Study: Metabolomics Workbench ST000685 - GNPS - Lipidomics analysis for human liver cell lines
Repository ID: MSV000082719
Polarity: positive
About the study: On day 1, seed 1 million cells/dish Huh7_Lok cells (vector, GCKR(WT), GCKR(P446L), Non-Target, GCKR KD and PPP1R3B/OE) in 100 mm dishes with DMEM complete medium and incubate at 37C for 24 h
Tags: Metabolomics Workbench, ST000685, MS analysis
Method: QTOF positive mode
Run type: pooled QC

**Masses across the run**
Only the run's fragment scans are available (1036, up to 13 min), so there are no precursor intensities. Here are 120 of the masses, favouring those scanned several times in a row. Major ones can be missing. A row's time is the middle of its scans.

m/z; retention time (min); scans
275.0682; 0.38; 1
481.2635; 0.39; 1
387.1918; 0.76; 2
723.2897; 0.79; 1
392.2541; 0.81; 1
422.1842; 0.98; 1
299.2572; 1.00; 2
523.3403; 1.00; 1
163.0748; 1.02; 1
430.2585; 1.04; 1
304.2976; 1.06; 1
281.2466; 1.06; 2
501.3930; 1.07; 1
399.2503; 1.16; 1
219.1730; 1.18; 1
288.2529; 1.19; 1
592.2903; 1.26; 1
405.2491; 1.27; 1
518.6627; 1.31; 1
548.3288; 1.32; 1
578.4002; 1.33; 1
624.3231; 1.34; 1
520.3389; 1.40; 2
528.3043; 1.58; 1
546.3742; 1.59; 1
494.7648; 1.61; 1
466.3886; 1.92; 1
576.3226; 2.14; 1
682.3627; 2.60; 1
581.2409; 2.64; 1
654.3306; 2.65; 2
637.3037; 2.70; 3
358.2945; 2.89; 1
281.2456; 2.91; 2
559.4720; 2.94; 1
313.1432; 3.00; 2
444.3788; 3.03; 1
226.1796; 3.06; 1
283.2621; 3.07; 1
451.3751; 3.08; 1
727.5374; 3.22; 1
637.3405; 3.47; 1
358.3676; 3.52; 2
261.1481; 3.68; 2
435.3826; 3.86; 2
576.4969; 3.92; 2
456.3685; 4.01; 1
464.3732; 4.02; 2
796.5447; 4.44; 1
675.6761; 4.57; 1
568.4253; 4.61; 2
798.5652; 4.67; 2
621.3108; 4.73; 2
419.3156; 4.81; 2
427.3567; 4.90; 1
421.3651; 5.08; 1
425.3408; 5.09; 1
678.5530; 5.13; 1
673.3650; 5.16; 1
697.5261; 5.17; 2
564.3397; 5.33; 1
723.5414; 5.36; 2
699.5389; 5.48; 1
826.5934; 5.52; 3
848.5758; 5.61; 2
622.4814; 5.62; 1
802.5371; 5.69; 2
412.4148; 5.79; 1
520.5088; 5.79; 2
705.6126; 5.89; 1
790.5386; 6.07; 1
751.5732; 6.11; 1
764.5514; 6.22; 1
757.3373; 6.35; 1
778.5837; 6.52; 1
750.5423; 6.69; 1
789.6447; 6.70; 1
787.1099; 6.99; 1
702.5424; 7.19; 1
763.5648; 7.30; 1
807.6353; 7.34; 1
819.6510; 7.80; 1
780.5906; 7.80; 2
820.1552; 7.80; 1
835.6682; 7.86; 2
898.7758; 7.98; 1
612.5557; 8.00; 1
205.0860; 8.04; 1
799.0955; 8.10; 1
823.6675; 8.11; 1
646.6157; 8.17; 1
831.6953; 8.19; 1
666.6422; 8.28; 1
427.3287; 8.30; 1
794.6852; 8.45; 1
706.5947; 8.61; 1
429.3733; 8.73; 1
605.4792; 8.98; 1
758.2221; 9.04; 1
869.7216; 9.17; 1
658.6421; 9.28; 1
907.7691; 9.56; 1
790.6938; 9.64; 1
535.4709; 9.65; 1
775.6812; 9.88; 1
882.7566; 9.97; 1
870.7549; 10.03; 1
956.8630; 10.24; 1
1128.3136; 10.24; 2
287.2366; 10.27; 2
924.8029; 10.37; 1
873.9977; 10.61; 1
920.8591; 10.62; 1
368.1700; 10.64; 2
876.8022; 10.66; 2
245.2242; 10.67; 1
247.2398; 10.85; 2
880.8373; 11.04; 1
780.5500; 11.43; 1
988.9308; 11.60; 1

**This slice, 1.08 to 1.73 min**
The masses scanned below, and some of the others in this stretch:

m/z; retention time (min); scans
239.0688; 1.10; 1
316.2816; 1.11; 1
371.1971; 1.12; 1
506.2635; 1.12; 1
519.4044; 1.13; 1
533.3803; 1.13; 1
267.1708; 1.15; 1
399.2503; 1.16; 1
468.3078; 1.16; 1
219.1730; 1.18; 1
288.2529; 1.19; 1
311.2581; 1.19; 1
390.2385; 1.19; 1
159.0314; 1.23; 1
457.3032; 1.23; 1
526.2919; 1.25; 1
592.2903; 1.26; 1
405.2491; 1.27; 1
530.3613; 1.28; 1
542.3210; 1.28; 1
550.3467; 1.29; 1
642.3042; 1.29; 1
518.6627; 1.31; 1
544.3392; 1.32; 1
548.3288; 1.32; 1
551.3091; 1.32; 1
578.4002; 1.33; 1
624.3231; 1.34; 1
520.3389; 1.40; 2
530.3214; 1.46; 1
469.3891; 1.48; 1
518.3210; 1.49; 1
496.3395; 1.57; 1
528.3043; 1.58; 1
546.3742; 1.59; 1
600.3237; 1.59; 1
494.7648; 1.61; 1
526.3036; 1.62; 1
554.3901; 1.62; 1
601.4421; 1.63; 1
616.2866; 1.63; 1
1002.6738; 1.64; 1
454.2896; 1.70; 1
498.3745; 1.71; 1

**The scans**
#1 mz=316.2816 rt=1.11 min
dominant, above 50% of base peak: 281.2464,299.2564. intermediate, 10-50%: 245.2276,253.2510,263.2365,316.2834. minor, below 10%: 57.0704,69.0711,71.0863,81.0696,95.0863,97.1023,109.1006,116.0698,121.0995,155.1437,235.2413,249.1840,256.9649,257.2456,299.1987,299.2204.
Fragments with one fitting formula: 116.0698 C5H10NO2+, 109.1006 C8H13+, 95.0863 C7H11+, 81.0696 C6H9+, 71.0863 C5H11+, 57.0704 C4H9+. No confident formula. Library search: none.

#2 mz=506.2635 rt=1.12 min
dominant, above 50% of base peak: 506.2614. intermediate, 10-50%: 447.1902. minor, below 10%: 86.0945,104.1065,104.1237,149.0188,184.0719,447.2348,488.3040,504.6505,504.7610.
Probably LPC 14:0, C22H46NO7P, as [M+K]+. Confidence 0.89.
Peak assignments:
506.2614 precursor
447.1902 C19H37KO7P+ (loss of C3H9N)
104.1065 C5H14NO+

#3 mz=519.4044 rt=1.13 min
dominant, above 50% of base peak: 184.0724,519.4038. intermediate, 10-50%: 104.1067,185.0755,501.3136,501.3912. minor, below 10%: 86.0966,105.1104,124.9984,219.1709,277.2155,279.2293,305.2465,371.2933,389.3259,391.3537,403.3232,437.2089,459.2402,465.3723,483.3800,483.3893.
Neutral losses: H2O to 501.3912, 2 H2O to 483.3800. Fragments with one fitting formula: 104.1067 C5H14NO+. No confident formula. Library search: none.

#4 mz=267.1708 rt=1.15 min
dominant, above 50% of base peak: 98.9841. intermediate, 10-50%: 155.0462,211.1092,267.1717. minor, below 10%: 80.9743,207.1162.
C12H27O4P, seen as [M+H]+; assigned to Tributyl phosphate, CCCCOP(=O)(OCCCC)OCCCC. Confidence 0.92. Class: Organic phosphoric acids and derivatives.
Possible structures for C12H27O4P [M+H]+ (probability):
92% Tributyl phosphate, CCCCOP(=O)(OCCCC)OCCCC
8% something else
Peak assignments:
267.1717 precursor
211.1092 C8H20O4P+ (piece *OP(=O)(OCCCC)OCCCC)
155.0462 C4H12O4P+ (loss of C8H16)
98.9841 H4O4P+ (loss of C12H24)

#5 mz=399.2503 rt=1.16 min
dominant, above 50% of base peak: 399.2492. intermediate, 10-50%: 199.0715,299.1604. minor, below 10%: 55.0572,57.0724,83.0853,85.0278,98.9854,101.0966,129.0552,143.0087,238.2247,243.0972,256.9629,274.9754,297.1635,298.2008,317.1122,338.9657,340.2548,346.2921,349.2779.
C18H39O7P, seen as [M+H]+; assigned to Tri(butoxyethyl)phosphate, CCCCOCCOP(=O)(OCCOCCCC)OCCOCCCC. Confidence 0.94. Class: Organic phosphoric acids and derivatives.
Possible structures for C18H39O7P [M+H]+ (probability):
94% Tri(butoxyethyl)phosphate, CCCCOCCOP(=O)(OCCOCCCC)OCCOCCCC
6% something else
Peak assignments:
399.2492 precursor
299.1604 C12H28O6P+ (piece *OP(=O)(OCCOCCCC)OCCOCCCC)
199.0715 C6H16O5P+
101.0966 C6H13O+ (piece *CCOCCCC)
85.0278 C4H5O2+

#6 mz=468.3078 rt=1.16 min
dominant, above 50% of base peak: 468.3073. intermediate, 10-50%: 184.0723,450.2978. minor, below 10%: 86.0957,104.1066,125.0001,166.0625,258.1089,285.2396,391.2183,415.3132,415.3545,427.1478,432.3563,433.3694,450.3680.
Appears at about the same time as scan 2, and together they fit one molecule, C22H46NO7P, as [M+K]+ there and [M+H]+ here. Level 3: LPC 14:0 | C22H46NO7P | [M+H]+. Branching and the place of the chain on the backbone are not determined.
Peak assignments:
468.3073 precursor
450.2978 C22H45NO6P+ (loss of H2O)
258.1089 C8H21NO6P+
184.0723 C5H15NO4P+
104.1066 C5H14NO+

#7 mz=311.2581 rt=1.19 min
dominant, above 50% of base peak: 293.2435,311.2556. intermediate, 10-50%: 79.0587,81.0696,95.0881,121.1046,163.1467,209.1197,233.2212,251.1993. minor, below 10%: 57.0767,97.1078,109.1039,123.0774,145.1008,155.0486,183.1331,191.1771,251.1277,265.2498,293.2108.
Ion C19H35O3+, likely [M+H]+ of C19H34O3; structure open.

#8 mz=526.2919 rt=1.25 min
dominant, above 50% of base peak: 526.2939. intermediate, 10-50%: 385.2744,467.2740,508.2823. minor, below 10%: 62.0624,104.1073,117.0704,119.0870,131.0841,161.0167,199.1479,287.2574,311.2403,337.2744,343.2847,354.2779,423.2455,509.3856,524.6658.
Fragments are those of a lysophosphatidylethanolamine. Mass fits LPE 22:6, C27H44NO7P, as [M+H]+.
Peak assignments:
526.2939 precursor
508.2823 C27H43NO6P+ (loss of H2O)
385.2744 C25H37O3+ (loss of C2H8NO4P)
343.2847 C20H39O4+ (loss of C7H6NO3P)
337.2744 C21H37O3+ (loss of C6H8NO4P)

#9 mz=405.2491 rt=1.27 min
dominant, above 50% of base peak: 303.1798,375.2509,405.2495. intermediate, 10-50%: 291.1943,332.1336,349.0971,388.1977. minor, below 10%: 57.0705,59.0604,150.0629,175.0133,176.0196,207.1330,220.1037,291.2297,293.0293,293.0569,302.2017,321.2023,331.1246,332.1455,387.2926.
Ion C21H33N4O4+, likely [M+H]+ of C21H32N4O4; structure open.

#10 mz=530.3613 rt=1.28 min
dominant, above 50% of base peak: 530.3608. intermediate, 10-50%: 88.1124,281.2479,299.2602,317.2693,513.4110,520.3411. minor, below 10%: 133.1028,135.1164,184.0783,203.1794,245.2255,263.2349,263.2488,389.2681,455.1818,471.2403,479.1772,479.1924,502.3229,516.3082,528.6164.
Fragments with one fitting formula: 135.1164 C10H15+, 88.1124 C5H14N+. No confident formula. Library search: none.

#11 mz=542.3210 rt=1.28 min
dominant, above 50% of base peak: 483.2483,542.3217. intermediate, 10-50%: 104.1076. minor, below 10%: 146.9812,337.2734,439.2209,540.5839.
The ion is C26H50NNaO7P+. Confidence 0.99. Class: Glycerophospholipids.
Peak assignments:
542.3217 precursor
483.2483 C23H41NaO7P+ (loss of C3H9N)
337.2734 C21H37O3+
146.9812 C2H5NaO4P+
104.1076 C5H14NO+

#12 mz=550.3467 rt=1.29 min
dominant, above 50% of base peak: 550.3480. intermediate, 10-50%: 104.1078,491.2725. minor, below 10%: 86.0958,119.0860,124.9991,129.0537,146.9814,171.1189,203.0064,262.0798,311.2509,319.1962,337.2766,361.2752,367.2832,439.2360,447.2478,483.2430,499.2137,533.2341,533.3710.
Neutral losses: C3H9N to 491.2725. Fragments with one fitting formula: 86.0958 C5H12N+. No confident formula. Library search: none.

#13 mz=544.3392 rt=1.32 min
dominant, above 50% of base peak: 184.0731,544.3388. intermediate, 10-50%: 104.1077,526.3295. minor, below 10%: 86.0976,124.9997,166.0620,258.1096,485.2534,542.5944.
lysophosphatidylcholine; LPC 20:4; C28H50NO7P; [M+H]+. The chain is known only by its carbons and double bonds.
Peak assignments:
544.3388 precursor
526.3295 C28H49NO6P+ (loss of H2O)
184.0731 C5H15NO4P+
124.9997 C2H6O4P+
104.1077 C5H14NO+

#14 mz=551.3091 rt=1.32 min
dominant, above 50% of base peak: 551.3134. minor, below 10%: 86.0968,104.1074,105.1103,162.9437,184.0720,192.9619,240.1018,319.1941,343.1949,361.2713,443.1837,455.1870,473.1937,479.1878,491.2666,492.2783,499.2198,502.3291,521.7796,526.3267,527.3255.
Fragments with one fitting formula: 104.1074 C5H14NO+, 86.0968 C5H12N+. No confident formula. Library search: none.

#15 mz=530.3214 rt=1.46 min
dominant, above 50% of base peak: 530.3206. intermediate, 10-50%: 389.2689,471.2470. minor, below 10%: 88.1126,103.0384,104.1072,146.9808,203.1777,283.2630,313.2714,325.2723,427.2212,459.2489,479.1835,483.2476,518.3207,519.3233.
Tentative composition C25H50NNaO7P+. Confidence 0.65. Class: Glycerophospholipids.
Peak assignments:
530.3206 precursor
471.2470 C22H41NaO7P+ (loss of C3H9N)
459.2489 C21H41NaO7P+ (loss of C4H9N)
389.2689 C24H37O4+
146.9808 C2H5NaO4P+
104.1072 C5H14NO+

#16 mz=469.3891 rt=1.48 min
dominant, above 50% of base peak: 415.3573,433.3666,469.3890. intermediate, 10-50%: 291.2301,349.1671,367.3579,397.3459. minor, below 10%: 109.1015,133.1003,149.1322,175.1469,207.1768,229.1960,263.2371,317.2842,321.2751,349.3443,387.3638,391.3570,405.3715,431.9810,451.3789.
Ion C28H53O5+, likely [M+H]+ of C28H52O5; structure open. Confidence 0.86.
Peak assignments:
469.3890 precursor
451.3789 C28H51O4+ (loss of H2O)
433.3666 C28H49O3+ (loss of 2 H2O)
415.3573 C28H47O2+ (loss of 3 H2O)
405.3715 C27H49O2+ (loss of CH2O2 + H2O)
397.3459 C28H45O+
391.3570 C26H47O2+ (loss of C2H6O3)
367.3579 C24H47O2+ (loss of C4H6O3)
349.3443 C24H45O+ (loss of C4H8O4)
263.2371 C18H31O+
133.1003 C10H13+
109.1015 C8H13+

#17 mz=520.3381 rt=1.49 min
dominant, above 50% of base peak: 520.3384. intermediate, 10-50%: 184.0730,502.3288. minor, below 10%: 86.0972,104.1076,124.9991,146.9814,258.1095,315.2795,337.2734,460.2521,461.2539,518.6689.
A weak lead: LPC 18:2, C26H50NO7P, [M+H]+. Confidence 0.57.
Peak assignments:
520.3384 precursor
502.3288 C26H49NO6P+ (loss of H2O)
184.0730 C5H15NO4P+
124.9991 C2H6O4P+
104.1076 C5H14NO+
86.0972 C5H12N+

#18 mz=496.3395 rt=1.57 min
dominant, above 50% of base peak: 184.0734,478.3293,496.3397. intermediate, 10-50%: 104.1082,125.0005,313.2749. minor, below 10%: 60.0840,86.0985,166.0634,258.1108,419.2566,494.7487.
Lipid: LPC 16:0 (C24H50NO7P, [M+H]+).
Peak assignments:
496.3397 precursor
478.3293 C24H49NO6P+ (loss of H2O)
419.2566 C21H40O6P+
184.0734 C5H15NO4P+
166.0634 C5H13NO3P+
125.0005 C2H6O4P+

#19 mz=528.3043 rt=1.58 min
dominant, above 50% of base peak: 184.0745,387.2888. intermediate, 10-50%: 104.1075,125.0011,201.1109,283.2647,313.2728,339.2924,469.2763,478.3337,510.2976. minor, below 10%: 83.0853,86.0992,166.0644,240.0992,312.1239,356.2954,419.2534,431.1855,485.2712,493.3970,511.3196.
Tentative composition C27H47NO7P+. Confidence 0.47.
Peak assignments:
510.2976 C27H45NO6P+ (loss of H2O)
419.2534 C21H40O6P+ (loss of C6H7NO)
387.2888 C25H39O3+ (loss of C2H8NO4P)
356.2954 C24H38NO+ (loss of C3H9O6P)
339.2924 C24H37N+•
313.2728 C19H37O3+
240.0992 C8H19NO5P+
201.1109 C10H17O4+
166.0644 C12H8N+
104.1075 C5H14NO+

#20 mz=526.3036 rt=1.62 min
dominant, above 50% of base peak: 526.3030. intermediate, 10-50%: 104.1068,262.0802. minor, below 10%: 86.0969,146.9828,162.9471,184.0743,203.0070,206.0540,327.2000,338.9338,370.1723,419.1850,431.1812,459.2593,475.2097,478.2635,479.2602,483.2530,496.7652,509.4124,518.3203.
Fragments with one fitting formula: 104.1068 C5H14NO+, 86.0969 C5H12N+. No confident formula. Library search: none.

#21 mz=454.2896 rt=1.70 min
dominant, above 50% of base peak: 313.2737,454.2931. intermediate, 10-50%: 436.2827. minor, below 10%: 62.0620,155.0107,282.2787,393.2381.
Lipid LPE 16:0 (C21H44NO7P, [M+H]+), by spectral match. Class: lysophosphatidylethanolamine.
Peak assignments:
454.2931 precursor
436.2827 C21H43NO6P+ (loss of H2O)
393.2381 C19H38O6P+ (loss of C2H7NO)
313.2737 C19H37O3+ (loss of C2H8NO4P)
282.2787 C18H36NO+ (loss of C3H9O6P)

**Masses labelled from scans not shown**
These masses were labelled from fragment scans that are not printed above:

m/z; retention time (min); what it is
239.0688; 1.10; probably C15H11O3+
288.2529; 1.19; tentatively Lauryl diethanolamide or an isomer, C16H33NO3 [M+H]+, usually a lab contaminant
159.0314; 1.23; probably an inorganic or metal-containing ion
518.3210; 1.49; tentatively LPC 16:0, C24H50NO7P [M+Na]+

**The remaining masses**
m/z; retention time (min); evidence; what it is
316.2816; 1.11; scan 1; unlabelled
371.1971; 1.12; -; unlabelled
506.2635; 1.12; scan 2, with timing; probably [M+K]+ of the molecule that gives 468.3078 (LPC 14:0)
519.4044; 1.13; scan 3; unlabelled
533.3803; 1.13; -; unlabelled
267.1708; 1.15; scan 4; Tributyl phosphate, C12H27O4P [M+H]+, usually a lab contaminant
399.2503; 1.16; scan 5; Tri(butoxyethyl)phosphate, C18H39O7P [M+H]+, usually a lab contaminant
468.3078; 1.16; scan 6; LPC 14:0, C22H46NO7P [M+H]+
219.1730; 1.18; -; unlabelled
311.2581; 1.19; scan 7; probably C19H34O3 [M+H]+
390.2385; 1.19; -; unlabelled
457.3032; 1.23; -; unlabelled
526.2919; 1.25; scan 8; LPE 22:6, C27H44NO7P [M+H]+
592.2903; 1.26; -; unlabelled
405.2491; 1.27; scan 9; probably C21H32N4O4 [M+H]+
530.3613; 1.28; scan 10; unlabelled
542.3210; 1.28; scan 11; C26H50NNaO7P+
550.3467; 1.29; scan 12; unlabelled
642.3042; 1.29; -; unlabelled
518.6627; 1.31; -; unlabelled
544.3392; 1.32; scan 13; LPC 20:4, C28H50NO7P [M+H]+
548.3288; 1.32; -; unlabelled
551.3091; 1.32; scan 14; unlabelled
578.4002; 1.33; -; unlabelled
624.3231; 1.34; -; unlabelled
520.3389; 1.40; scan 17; tentatively LPC 18:2, C26H50NO7P [M+H]+
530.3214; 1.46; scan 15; tentatively C25H50NNaO7P+
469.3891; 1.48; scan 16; probably C28H52O5 [M+H]+
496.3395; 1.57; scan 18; LPC 16:0, C24H50NO7P [M+H]+
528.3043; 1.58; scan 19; tentatively C27H47NO7P+
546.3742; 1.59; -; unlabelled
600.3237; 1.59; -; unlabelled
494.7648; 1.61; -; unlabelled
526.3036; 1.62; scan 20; unlabelled
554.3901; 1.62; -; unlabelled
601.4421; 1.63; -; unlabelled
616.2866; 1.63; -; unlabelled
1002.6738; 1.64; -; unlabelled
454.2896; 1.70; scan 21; putatively LPE 16:0, C21H44NO7P [M+H]+
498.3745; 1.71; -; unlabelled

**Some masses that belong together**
- At 1.16 min, 2 masses probably come from one molecule, LPC 14:0 (C22H46NO7P): 468.3078 [M+H]+ and 506.2635 [M+K]+.